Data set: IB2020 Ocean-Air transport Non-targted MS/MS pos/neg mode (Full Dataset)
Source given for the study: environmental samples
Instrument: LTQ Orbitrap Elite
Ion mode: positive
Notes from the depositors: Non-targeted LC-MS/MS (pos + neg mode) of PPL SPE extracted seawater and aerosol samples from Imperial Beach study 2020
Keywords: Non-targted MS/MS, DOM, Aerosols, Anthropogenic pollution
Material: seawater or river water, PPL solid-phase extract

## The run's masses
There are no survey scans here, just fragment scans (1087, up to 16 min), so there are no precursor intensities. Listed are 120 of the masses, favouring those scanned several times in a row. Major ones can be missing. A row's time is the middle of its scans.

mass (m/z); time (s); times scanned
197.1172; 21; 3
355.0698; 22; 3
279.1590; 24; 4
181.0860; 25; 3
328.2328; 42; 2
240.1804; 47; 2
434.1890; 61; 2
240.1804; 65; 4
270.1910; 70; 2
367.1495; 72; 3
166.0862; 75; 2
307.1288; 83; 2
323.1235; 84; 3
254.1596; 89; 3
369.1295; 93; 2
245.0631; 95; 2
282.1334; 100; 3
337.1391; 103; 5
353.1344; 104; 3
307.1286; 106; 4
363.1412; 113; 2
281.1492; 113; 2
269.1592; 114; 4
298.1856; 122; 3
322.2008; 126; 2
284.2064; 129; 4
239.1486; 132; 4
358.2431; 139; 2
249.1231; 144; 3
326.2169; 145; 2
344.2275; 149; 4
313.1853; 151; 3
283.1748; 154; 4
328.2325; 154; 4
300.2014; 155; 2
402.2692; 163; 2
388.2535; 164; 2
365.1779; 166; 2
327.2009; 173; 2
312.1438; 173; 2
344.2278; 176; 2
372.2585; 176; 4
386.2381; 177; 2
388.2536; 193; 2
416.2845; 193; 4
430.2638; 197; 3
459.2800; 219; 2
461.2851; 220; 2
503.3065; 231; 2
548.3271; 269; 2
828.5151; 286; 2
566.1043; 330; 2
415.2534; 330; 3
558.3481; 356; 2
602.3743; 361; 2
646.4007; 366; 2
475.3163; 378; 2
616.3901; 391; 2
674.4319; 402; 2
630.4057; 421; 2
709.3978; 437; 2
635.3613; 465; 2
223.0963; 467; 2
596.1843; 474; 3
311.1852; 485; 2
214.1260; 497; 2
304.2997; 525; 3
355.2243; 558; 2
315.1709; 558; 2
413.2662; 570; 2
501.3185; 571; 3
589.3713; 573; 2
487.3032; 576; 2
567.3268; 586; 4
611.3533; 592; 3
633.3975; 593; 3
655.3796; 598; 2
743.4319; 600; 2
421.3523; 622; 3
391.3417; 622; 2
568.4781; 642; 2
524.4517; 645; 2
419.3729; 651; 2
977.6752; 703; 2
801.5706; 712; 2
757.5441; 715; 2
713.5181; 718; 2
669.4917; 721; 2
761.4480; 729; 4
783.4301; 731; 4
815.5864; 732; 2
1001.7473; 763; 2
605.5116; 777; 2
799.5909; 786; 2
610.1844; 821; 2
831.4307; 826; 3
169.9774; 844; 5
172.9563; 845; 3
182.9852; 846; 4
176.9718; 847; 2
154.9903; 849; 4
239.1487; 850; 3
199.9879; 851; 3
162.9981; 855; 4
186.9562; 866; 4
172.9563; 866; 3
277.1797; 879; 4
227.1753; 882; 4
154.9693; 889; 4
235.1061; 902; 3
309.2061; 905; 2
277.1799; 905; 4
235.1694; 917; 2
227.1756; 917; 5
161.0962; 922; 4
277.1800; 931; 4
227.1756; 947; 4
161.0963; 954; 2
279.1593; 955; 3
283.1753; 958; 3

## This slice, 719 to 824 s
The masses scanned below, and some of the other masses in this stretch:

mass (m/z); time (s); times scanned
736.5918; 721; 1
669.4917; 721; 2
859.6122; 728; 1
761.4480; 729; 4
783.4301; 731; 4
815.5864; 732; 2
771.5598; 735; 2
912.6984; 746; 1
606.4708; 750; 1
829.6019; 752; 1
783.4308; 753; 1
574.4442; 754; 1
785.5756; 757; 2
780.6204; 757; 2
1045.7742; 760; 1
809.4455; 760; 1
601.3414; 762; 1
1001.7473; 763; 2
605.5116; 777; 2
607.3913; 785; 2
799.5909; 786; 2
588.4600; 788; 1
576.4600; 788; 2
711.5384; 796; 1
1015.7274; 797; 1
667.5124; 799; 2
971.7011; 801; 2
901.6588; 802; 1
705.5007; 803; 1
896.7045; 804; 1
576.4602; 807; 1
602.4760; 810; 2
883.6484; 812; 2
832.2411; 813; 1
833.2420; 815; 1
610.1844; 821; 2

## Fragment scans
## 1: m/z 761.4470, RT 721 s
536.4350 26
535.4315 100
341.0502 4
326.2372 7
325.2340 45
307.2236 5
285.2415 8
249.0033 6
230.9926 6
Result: Tentatively the lipid SQDG 28:0 (C37H70O12S, [M+Na]+). Estimated probability 0.69.
Peaks:
230.9926: C6H8NaO6S+
249.0033: C6H10NaO7S+
285.2415: C17H33O3+
307.2236: C17H32NaO3+
325.2340: C17H34NaO4+
535.4315: C31H60NaO5+

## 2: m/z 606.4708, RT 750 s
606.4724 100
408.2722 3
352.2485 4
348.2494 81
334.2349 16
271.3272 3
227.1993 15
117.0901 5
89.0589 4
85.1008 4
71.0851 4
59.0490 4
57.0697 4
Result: By mass alone: 117.0901 C6H13O2+. Candidate ion formulas, none certain: C36H64NO6+, score 0.31. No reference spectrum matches.

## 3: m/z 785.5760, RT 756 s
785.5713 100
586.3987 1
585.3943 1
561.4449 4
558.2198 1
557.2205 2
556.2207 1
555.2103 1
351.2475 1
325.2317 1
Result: Tentative composition C42H82NaO11+. This ion alone may not settle the call.

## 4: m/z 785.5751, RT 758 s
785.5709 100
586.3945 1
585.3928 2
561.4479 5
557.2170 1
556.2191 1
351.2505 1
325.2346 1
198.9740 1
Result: Likely formula C42H82O11 ([M+Na]+, ion C42H82NaO11+). This ion alone may not settle the call. Estimated probability 0.86.
Peaks:
325.2346: C17H34NaO4+
561.4479: C33H62NaO5+
785.5709: C42H82NaO11+ precursor

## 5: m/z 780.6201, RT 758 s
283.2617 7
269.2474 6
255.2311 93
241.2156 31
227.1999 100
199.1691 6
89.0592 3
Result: Comes out with scan 4, and the two masses fit one molecule, C42H82O11, as [M+Na]+ there and [M+NH4]+ here. That would make the ion C42H86NO11+.
Structure candidates for C42H82O11 [M+NH4]+, most likely first:
CCCCCCCCCCCCCC(=O)OCCOCCOCCOCCOCCOCCOCCOCCOC(=O)CCCCCCCCCCC (in silico) (0.21)
not listed (0.79)
Peaks:
199.1691: C12H23O2+
227.1999: C14H27O2+
241.2156: C15H29O2+
255.2311: C16H31O2+
269.2474: C17H33O2+
283.2617: C18H35O2+

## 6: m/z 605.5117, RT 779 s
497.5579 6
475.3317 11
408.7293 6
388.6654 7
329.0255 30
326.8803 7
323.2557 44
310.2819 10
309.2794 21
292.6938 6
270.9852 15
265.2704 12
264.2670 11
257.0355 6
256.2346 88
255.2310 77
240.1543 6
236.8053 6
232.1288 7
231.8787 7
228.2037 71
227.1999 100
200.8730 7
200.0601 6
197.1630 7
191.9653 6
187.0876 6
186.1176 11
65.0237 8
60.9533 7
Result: Tentative composition C36H70NaO5+. A better scan would help confirm this.

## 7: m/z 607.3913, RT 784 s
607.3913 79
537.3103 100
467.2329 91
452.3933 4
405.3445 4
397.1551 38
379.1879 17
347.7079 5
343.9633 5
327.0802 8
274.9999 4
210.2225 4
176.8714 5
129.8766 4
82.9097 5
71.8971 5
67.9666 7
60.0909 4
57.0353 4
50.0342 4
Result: Likely formula C38H55O4P ([M+H]+, ion C38H56O4P+). Estimated probability 0.86.
Structure candidates for C38H55O4P [M+H]+, most likely first:
CCC(C)(C)c1ccc(OP(=O)(Oc2ccccc2)Oc2ccc(C(C)(C)CC)cc2C(C)(C)CC)c(C(C)(C)CC)c1 (in silico) (0.10)
CCC(C)(C)c1ccc(OP(=O)(Oc2ccc(C(C)(C)CC)cc2)Oc2ccc(C(C)(C)CC)cc2C(C)(C)CC)cc1 (in silico) (0.06)
not listed (0.84)
Peaks:
397.1551: C23H26O4P+
467.2329: C28H36O4P+
537.3103: C33H46O4P+ (loss of C5H10)
607.3913: C38H56O4P+ precursor

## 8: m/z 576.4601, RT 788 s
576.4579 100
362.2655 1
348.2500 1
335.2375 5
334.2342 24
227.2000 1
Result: Likely formula C33H63NO5 ([M+Na]+, ion C33H63NNaO5+). Estimated probability 1.00.
Structure candidates for C33H63NO5 [M+Na]+, most likely first:
Topostin B-553, CCCCCCCCCCCCCC(CC(=O)NCC(=O)O)OC(=O)CCCCCCCCCCCC(C)C (0.29)
NAGly 15:0/16:0, CCCCCCCCCCCCCCC(=O)OC(CCCCCCCC)CCCCCCC(=O)NCC(=O)O (0.26)
CC(C)CCCCCCCCCCCC(=O)OC(CCCCCCCCCCC(C)C)CC(=O)NCC(=O)O (0.08)
CC(C)CCCCCCCCCCCC(CC(=O)NCC(=O)O)OC(=O)CCCCCCCCCCC(C)C (0.05)
not listed (0.32)
Peaks:
334.2342: C18H33NNaO3+
348.2500: C19H35NNaO3+
576.4579: C33H63NNaO5+ precursor

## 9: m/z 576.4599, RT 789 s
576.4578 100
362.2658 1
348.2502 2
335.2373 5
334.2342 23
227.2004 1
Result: Likely formula C33H63NO5 ([M+Na]+, ion C33H63NNaO5+). Estimated probability 1.00. Class: Carboxylic acids and derivatives.
Structure candidates for C33H63NO5 [M+Na]+, most likely first:
Topostin B-553, CCCCCCCCCCCCCC(CC(=O)NCC(=O)O)OC(=O)CCCCCCCCCCCC(C)C (0.29)
NAGly 15:0/16:0, CCCCCCCCCCCCCCC(=O)OC(CCCCCCCC)CCCCCCC(=O)NCC(=O)O (0.26)
CC(C)CCCCCCCCCCCC(=O)OC(CCCCCCCCCCC(C)C)CC(=O)NCC(=O)O (0.08)
CC(C)CCCCCCCCCCCC(CC(=O)NCC(=O)O)OC(=O)CCCCCCCCCCC(C)C (0.05)
not listed (0.32)
Peaks:
227.2004: C14H27O2+
334.2342: C18H33NNaO3+
348.2502: C19H35NNaO3+
576.4578: C33H63NNaO5+ precursor

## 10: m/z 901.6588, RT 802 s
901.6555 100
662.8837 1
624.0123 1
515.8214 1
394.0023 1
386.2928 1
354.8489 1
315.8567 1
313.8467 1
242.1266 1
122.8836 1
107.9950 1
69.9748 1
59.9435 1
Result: Tentative composition C48H94NaO13+. This ion alone may not settle the call.

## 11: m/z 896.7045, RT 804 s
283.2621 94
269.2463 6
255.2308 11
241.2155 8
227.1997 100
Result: [M+NH4]+ of C48H94O13; probably CCCCCCCCCCCCCCCC(=O)OCCOCCOCCOCCOCCOCCOCCOCCOCCOCCOC(=O)CCCCCCCCCCC or a near isomer. Estimated probability 0.79.
Peaks:
227.1997: C14H27O2+
241.2155: C15H29O2+
255.2308: C16H31O2+
269.2463: C17H33O2+
283.2621: C18H35O2+

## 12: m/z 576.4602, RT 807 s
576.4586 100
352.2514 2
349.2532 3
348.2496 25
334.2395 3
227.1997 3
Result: Likely formula C33H63NO5 ([M+Na]+, ion C33H63NNaO5+). Estimated probability 0.91. Class: Carboxylic acids and derivatives. A better scan would help confirm this.
Structure candidates for C33H63NO5 [M+Na]+, most likely first:
Topostin B-553, CCCCCCCCCCCCCC(CC(=O)NCC(=O)O)OC(=O)CCCCCCCCCCCC(C)C (0.26)
NAGly 15:0/16:0, CCCCCCCCCCCCCCC(=O)OC(CCCCCCCC)CCCCCCC(=O)NCC(=O)O (0.24)
CC(C)CCCCCCCCCCCC(=O)OC(CCCCCCCCCCC(C)C)CC(=O)NCC(=O)O (0.07)
CC(C)CCCCCCCCCCCC(CC(=O)NCC(=O)O)OC(=O)CCCCCCCCCCC(C)C (0.05)
not listed (0.38)
Peaks:
227.1997: C14H27O2+
348.2496: C19H35NNaO3+
576.4586: C33H63NNaO5+ precursor

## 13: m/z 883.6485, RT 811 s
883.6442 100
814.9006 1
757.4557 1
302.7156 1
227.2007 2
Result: Tentative composition C48H92NaO12+. Estimated probability 0.51.
Peaks:
227.2007: C14H27O2+
883.6442: C48H92NaO12+ precursor

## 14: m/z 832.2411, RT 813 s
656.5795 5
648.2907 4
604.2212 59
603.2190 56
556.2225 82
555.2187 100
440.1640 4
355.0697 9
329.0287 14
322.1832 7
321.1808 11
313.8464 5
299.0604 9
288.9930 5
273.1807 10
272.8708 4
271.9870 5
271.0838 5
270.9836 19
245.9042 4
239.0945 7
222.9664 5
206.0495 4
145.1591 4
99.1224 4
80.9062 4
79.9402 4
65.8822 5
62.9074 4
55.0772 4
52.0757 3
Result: Reads as siloxane background ion. A better scan would help confirm this. Estimated probability 0.93.

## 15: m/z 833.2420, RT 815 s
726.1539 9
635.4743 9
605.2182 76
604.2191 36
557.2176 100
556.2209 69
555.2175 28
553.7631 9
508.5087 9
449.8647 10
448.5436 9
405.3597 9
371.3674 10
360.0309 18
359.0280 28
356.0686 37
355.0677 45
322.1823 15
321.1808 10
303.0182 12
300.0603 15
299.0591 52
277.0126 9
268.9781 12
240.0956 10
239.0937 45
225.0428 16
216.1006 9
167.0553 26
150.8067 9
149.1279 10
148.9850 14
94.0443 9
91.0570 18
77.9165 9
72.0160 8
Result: Reads as siloxane background ion. A better scan would help confirm this. Estimated probability 0.93.

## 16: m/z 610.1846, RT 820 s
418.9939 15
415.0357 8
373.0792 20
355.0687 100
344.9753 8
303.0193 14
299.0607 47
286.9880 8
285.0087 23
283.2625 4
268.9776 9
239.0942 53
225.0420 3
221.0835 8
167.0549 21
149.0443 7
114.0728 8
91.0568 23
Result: Reads as siloxane background ion. Estimated probability 0.95.

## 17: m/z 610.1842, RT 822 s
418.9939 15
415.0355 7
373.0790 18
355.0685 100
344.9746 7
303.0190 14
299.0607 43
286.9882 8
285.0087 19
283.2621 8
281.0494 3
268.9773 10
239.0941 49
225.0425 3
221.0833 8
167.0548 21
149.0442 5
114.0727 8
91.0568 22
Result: Reads as siloxane background ion. Estimated probability 0.95.

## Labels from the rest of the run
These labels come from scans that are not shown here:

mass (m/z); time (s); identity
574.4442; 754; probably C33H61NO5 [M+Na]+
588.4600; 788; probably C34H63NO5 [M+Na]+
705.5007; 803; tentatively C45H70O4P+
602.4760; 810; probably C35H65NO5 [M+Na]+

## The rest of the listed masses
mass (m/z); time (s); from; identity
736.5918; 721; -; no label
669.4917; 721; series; probably a PEG-type polymer or detergent, in a series 44.026 Da apart in neutral mass
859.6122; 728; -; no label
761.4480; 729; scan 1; tentatively SQDG 28:0, C37H70O12S [M+Na]+
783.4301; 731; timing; probably [M+2Na-H]+ of the molecule that gives 761.4480 (tentatively SQDG 28:0)
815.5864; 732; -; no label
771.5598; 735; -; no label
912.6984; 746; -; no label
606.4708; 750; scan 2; no label
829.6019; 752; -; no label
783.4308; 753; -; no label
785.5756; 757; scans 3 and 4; probably C42H82O11 [M+Na]+
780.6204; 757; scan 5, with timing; probably [M+NH4]+ of the molecule that gives 785.5756 (C42H82O11)
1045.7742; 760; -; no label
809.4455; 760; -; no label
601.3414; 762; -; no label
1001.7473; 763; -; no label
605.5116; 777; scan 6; tentatively C36H70NaO5+
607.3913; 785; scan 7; probably C38H55O4P [M+H]+
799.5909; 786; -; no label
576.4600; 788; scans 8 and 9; probably C33H63NO5 [M+Na]+
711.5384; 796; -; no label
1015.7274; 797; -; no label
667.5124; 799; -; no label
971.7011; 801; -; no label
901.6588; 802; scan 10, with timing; probably [M+Na]+ of the molecule that gives 896.7045 (C48H94O13), usually a lab contaminant
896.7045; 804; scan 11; likely CCCCCCCCCCCCCCCC(=O)OCCOCCOCCOCCOCCOCCOCCOCCOCCOCCOC(=O)CCCCCCCCCCC or an isomer, C48H94O13 [M+NH4]+, usually a lab contaminant
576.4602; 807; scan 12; probably C33H63NO5 [M+Na]+
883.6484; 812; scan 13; tentatively C48H92NaO12+
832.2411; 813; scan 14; probably a siloxane background ion
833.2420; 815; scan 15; probably a siloxane background ion
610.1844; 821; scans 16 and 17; probably a siloxane background ion

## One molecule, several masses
- At 729 s, 2 masses probably come from one molecule, tentatively SQDG 28:0 (C37H70O12S): 761.4480 [M+Na]+ and 783.4301 [M+2Na-H]+.
- At 757 s, 2 masses probably come from one molecule, C42H82O11: 785.5756 [M+Na]+ and 780.6204 [M+NH4]+.
- At 804 s, 2 masses probably come from one molecule, likely CCCCCCCCCCCCCCCC(=O)OCCOCCOCCOCCOCCOCCOCCOCCOCCOCCOC(=O)CCCCCCCCCCC or an isomer (C48H94O13), usually a lab contaminant: 896.7045 [M+NH4]+ and 901.6588 [M+Na]+.